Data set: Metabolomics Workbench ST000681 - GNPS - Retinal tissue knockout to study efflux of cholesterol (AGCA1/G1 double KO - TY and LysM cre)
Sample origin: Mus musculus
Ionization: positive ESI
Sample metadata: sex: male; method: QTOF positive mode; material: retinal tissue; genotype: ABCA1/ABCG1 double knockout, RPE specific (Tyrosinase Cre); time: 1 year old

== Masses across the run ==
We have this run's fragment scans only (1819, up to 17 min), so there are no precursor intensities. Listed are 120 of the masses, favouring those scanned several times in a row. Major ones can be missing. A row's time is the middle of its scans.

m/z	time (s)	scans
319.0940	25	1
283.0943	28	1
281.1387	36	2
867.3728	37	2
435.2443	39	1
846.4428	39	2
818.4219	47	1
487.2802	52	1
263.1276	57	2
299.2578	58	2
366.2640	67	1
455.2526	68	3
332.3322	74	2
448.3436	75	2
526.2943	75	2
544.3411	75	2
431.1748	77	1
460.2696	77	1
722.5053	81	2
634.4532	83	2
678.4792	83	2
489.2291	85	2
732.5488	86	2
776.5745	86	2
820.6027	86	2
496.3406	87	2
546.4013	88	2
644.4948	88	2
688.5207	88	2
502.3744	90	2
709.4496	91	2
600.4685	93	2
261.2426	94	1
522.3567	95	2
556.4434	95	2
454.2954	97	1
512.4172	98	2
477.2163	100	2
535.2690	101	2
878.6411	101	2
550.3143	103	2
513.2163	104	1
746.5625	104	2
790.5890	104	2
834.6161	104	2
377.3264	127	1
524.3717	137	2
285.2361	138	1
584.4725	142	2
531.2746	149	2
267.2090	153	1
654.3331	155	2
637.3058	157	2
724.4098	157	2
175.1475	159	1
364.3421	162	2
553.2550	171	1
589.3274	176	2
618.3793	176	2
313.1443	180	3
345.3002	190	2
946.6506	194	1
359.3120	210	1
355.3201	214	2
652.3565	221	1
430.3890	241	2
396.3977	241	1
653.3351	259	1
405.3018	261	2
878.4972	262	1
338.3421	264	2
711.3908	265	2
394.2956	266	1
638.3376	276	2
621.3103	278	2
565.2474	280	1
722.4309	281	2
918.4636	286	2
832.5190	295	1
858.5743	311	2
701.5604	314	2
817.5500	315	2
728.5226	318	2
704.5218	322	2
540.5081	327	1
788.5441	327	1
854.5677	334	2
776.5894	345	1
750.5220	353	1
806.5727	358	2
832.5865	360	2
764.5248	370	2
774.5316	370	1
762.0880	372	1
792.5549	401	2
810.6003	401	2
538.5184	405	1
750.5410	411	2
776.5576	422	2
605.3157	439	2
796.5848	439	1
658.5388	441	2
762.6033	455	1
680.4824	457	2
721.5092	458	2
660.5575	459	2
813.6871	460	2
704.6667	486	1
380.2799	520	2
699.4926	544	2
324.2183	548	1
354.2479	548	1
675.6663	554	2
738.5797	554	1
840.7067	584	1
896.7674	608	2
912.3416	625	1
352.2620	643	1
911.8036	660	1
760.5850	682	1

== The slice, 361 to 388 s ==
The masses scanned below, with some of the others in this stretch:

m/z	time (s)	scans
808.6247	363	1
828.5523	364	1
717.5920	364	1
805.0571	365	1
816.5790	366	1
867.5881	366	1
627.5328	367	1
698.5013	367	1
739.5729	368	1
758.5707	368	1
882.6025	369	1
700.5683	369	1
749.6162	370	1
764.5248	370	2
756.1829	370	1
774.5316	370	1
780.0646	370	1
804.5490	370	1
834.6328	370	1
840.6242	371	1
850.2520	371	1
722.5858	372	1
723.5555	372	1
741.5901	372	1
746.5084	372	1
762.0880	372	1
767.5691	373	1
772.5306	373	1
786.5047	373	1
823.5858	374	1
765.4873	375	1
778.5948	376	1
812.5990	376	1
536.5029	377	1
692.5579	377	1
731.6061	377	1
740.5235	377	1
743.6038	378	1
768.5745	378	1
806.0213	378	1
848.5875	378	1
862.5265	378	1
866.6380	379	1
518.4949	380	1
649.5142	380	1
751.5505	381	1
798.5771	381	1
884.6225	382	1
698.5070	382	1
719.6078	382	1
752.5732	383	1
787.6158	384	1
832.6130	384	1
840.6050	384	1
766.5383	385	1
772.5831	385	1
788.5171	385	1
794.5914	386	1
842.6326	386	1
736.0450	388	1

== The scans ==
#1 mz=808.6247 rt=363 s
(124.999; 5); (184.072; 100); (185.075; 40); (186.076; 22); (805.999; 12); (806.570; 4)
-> The ion is best explained as C47H87NO7P+.
Assigned peaks:
184.072: C5H15NO4P+
124.999: C2H6O4P+

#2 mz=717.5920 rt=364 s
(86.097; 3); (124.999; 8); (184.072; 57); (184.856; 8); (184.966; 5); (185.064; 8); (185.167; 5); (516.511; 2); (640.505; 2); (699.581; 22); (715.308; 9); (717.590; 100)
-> Fragments are those of a sphingomyelin. Mass fits SM 35:1;O2, C40H81N2O6P, as [M+H]+.
Assigned peaks:
717.590: C40H82N2O6P+ precursor
699.581: C40H80N2O5P+
184.072: C5H15NO4P+
86.097: C5H12N+

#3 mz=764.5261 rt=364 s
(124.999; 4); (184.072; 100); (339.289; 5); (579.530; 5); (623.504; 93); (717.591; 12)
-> Tentative composition C43H75NO8P+. A better scan would help confirm this.
Assigned peaks:
623.504: C41H67O4+
339.289: C21H39O3+
184.072: C5H15NO4P+
124.999: C2H6O4P+

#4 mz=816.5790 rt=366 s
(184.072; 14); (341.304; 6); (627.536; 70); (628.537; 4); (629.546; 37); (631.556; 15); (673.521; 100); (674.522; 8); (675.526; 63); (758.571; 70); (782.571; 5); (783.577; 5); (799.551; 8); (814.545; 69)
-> Precursor ion composition C44H83NO10P+; no structure assigned.
Assigned peaks:
799.551: C44H80O10P+
758.571: C42H81NO8P+
627.536: C41H71O4+
341.304: C21H41O3+
184.072: C5H15NO4P+

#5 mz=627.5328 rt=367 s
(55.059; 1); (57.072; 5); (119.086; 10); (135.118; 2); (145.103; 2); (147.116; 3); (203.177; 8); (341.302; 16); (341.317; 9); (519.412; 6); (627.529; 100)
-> Tentative composition C39H72NaO4+.
Assigned peaks:
627.529: C39H72NaO4+ precursor
135.118: C10H15+
119.086: C9H11+

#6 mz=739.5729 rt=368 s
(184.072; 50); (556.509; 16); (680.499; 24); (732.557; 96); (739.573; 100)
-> Appears at about the same time as scan 2, and the two masses fit one molecule, C40H81N2O6P, as [M+H]+ there and [M+Na]+ here. That would make the ion C40H81N2NaO6P+.

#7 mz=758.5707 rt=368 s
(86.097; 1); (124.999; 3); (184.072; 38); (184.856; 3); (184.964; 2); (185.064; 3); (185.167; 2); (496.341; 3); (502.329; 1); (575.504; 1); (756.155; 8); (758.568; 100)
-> PC 34:2, C42H80NO8P, [M+H]+; phosphatidylcholine by its class-specific fragments.
Assigned peaks:
758.568: C42H81NO8P+ precursor
496.341: C24H51NO7P+
184.072: C5H15NO4P+
124.999: C2H6O4P+

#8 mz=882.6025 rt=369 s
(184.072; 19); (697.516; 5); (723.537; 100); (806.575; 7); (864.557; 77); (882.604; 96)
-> Ion C52H85NO8P+, likely [M+H]+ of C52H84NO8P; structure open.
Assigned peaks:
882.604: C52H85NO8P+ precursor
806.575: C46H81NO8P+
184.072: C5H15NO4P+

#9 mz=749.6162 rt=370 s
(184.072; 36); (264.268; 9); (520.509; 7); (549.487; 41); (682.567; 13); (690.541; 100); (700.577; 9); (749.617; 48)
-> Mass differences fit C3H9N to 690.541. Ranked ion formulas (unconfirmed): C41H86N2O7P+ 0.24.

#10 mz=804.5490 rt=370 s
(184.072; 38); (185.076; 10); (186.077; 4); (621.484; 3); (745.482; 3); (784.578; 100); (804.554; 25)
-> Tentative composition C46H79NO8P+. Much of the strong signal is not assigned to this ion.

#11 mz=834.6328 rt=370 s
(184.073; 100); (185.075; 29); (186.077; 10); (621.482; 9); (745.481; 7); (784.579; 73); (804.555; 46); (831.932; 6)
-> Formula only (level 4): ion C49H89NO7P+; adduct uncertain.
Assigned peaks:
621.482: C34H70O7P+
184.073: C5H15NO4P+

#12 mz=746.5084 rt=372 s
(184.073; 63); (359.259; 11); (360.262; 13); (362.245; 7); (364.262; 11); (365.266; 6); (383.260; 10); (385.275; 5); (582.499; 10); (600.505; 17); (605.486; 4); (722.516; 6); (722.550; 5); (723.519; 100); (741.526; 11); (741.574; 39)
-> Tentative composition C43H73NO7P+. A better scan would help confirm this.

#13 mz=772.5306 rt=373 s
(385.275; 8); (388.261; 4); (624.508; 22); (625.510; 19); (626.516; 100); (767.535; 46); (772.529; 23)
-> Tentative composition C45H75NO7P+. Class: Glycerophospholipids.
Assigned peaks:
772.529: C45H75NO7P+ precursor
385.275: C25H37O3+

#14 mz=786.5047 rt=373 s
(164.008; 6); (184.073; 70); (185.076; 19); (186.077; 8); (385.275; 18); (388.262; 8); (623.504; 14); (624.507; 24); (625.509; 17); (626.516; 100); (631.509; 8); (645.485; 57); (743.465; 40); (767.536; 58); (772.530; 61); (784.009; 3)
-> Tentative composition C43H74NNaO8P+. Class: Glycerophospholipids.
Assigned peaks:
743.465: C41H69NaO8P+
385.275: C25H37O3+
164.008: C2H8NNaO4P+

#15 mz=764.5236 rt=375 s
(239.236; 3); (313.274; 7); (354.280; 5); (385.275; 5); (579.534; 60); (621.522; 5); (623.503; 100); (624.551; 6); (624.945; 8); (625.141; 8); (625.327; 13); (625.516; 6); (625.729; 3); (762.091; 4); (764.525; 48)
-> PE 38:6, C43H74NO8P, [M+H]+; phosphatidylethanolamine by its class-specific fragments.
Assigned peaks:
764.525: C43H75NO8P+ precursor
625.516: C41H69O4+
623.503: C41H67O4+
621.522: C42H69O3+
579.534: C37H71O4+
385.275: C25H37O3+
354.280: C24H36NO+
313.274: C19H37O3+

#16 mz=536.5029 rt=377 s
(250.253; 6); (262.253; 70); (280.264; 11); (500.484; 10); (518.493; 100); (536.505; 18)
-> Ion C34H66NO3+, likely [M+H]+ of C34H65NO3; structure open. Class: Sphingolipids.
Assigned peaks:
536.505: C34H66NO3+ precursor
518.493: C34H64NO2+
500.484: C34H62NO+
280.264: C18H34NO+
262.253: C18H32N+
250.253: C17H32N+

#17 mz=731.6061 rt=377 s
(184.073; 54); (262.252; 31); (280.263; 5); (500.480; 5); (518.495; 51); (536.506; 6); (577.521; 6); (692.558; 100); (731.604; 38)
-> sphingomyelin; SM 36:1;O2; C41H83N2O6P; [M+H]+. Only the total of carbons and double bonds is known.
Assigned peaks:
731.604: C41H84N2O6P+ precursor
536.506: C34H66NO3+
518.495: C34H64NO2+
280.263: C18H34NO+
262.252: C18H32N+
184.073: C5H15NO4P+

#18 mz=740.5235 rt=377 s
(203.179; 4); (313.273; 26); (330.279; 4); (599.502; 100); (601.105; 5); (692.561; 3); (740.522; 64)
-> PE 36:4, C41H74NO8P, [M+H]+; phosphatidylethanolamine by its class-specific fragments.
Assigned peaks:
740.522: C41H75NO8P+ precursor
599.502: C39H67O4+
330.279: C22H36NO+
313.273: C19H37O3+

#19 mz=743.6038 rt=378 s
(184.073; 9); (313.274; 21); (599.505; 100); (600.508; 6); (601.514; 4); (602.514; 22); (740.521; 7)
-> Ranked ion formulas (unconfirmed): C42H84N2O6P+ 0.23.

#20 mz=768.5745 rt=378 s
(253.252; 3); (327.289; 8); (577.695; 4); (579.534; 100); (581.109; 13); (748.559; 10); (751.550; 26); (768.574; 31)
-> Fragments are those of a phosphatidylglycerol (or its isomer BMP). Mass fits PG 34:0, C40H79O10P, as [M+NH4]+. Sum composition; the individual chains are not resolved.
Assigned peaks:
768.574: C40H83NO10P+ precursor
751.550: C40H80O10P+
579.534: C37H71O4+
327.289: C20H39O3+

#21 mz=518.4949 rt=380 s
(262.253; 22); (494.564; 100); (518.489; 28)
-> Comes out with scan 16, and together they fit one molecule, C34H65NO3, as [M+H]+ there and [M+H-H2O]+ here. So this ion is probably C34H64NO2+.

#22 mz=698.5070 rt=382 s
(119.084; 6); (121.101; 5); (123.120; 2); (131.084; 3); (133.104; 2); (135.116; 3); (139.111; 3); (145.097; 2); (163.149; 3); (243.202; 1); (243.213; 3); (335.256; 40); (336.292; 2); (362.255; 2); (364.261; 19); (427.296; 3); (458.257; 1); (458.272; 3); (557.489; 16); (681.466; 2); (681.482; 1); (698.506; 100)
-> Ion C39H73NO7P+, likely [M+H]+ of C39H72NO7P; structure open. Class: Glycerophospholipids.
Assigned peaks:
698.506: C39H73NO7P+ precursor
557.489: C37H65O3+
427.296: C24H44O4P+
336.292: C21H38NO2+
335.256: C21H35O3+
163.149: C12H19+
139.111: C9H15O+
135.116: C10H15+
131.084: C10H11+
121.101: C9H13+

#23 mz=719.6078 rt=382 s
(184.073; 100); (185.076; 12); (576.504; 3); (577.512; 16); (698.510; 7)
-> Level 3: SM 35:0;O2 | C40H83N2O6P | [M+H]+.
Assigned peaks:
184.073: C5H15NO4P+

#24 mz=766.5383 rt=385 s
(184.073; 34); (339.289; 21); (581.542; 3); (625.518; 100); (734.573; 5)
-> Ion formula C43H77NO8P+; adduct and structure open. Class: Glycerophospholipids.
Assigned peaks:
625.518: C41H69O4+
339.289: C21H39O3+
184.073: C5H15NO4P+

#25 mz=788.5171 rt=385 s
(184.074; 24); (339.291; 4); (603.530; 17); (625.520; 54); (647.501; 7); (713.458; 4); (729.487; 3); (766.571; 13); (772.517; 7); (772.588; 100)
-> Tentative composition C43H76NNaO8P+. Another ion of the same compound would help confirm this.

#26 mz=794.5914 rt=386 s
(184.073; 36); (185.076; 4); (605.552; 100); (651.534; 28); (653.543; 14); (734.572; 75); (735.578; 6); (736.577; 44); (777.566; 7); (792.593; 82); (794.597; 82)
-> Ion formula C42H85NO10P+; adduct and structure open. Class: Glycerophospholipids.
Assigned peaks:
777.566: C42H82O10P+
734.572: C40H81NO8P+
653.543: C36H78O7P+
651.534: C36H76O7P+
605.552: C39H73O4+
184.073: C5H15NO4P+

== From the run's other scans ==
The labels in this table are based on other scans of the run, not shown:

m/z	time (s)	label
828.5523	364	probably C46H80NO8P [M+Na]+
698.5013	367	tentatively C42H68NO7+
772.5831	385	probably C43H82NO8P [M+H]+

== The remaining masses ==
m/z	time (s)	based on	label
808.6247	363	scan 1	C47H87NO7P+
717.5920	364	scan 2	SM 35:1;O2, C40H81N2O6P [M+H]+
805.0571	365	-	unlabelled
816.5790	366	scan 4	C44H83NO10P+
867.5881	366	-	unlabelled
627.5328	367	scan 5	tentatively C39H72NaO4+
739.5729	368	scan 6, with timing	probably [M+Na]+ of the molecule that gives 717.5920 (SM 35:1;O2)
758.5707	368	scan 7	PC 34:2, C42H80NO8P [M+H]+
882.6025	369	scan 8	probably C52H84NO8P [M+H]+
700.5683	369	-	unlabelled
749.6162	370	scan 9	unlabelled
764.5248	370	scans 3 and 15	PE 38:6, C43H74NO8P [M+H]+
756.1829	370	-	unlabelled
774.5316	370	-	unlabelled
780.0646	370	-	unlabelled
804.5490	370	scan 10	tentatively C46H79NO8P+ (the spectrum may be mixed)
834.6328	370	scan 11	C49H89NO7P+
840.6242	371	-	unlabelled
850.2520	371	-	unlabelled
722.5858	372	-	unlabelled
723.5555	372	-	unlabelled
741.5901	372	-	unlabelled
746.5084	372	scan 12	tentatively C43H73NO7P+
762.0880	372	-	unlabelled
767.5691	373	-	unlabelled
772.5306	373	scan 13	tentatively C45H75NO7P+
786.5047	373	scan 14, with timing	probably [M+Na]+ of the molecule that gives 764.5248 (PE 38:6)
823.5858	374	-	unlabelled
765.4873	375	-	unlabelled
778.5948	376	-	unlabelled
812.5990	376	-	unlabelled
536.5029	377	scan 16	probably C34H65NO3 [M+H]+
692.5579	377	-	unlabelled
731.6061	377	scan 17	SM 36:1;O2, C41H83N2O6P [M+H]+
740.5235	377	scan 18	PE 36:4, C41H74NO8P [M+H]+
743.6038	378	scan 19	unlabelled
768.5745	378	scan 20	PG 34:0 or its isomer BMP, C40H79O10P [M+NH4]+
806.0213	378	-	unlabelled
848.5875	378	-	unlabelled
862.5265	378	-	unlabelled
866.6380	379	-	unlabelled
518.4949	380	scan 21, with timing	probably [M+H-H2O]+ of the molecule that gives 536.5029 (C34H65NO3)
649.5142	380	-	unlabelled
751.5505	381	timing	probably [M+H]+ of the molecule that gives 768.5745 (PG 34:0 or its isomer BMP)
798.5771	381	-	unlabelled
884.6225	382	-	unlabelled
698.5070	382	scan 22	probably C39H72NO7P [M+H]+
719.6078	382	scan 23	SM 35:0;O2, C40H83N2O6P [M+H]+
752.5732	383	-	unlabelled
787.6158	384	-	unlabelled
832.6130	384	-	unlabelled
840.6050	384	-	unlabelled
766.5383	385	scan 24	C43H77NO8P+
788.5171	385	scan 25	tentatively C43H76NNaO8P+
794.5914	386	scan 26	C42H85NO10P+
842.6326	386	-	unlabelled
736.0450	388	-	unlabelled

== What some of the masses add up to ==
- At 364 s, 2 masses probably come from one molecule, SM 35:1;O2 (C40H81N2O6P): 717.5920 [M+H]+ and 739.5729 [M+Na]+.
- At 370 s, 2 masses probably come from one molecule, PE 38:6 (C43H74NO8P): 764.5248 [M+H]+ and 786.5047 [M+Na]+.
- At 377 s, 2 masses probably come from one molecule, C34H65NO3: 536.5029 [M+H]+ and 518.4949 [M+H-H2O]+.
- At 378 s, 2 masses probably come from one molecule, PG 34:0 or its isomer BMP (C40H79O10P): 768.5745 [M+NH4]+ and 751.5505 [M+H]+.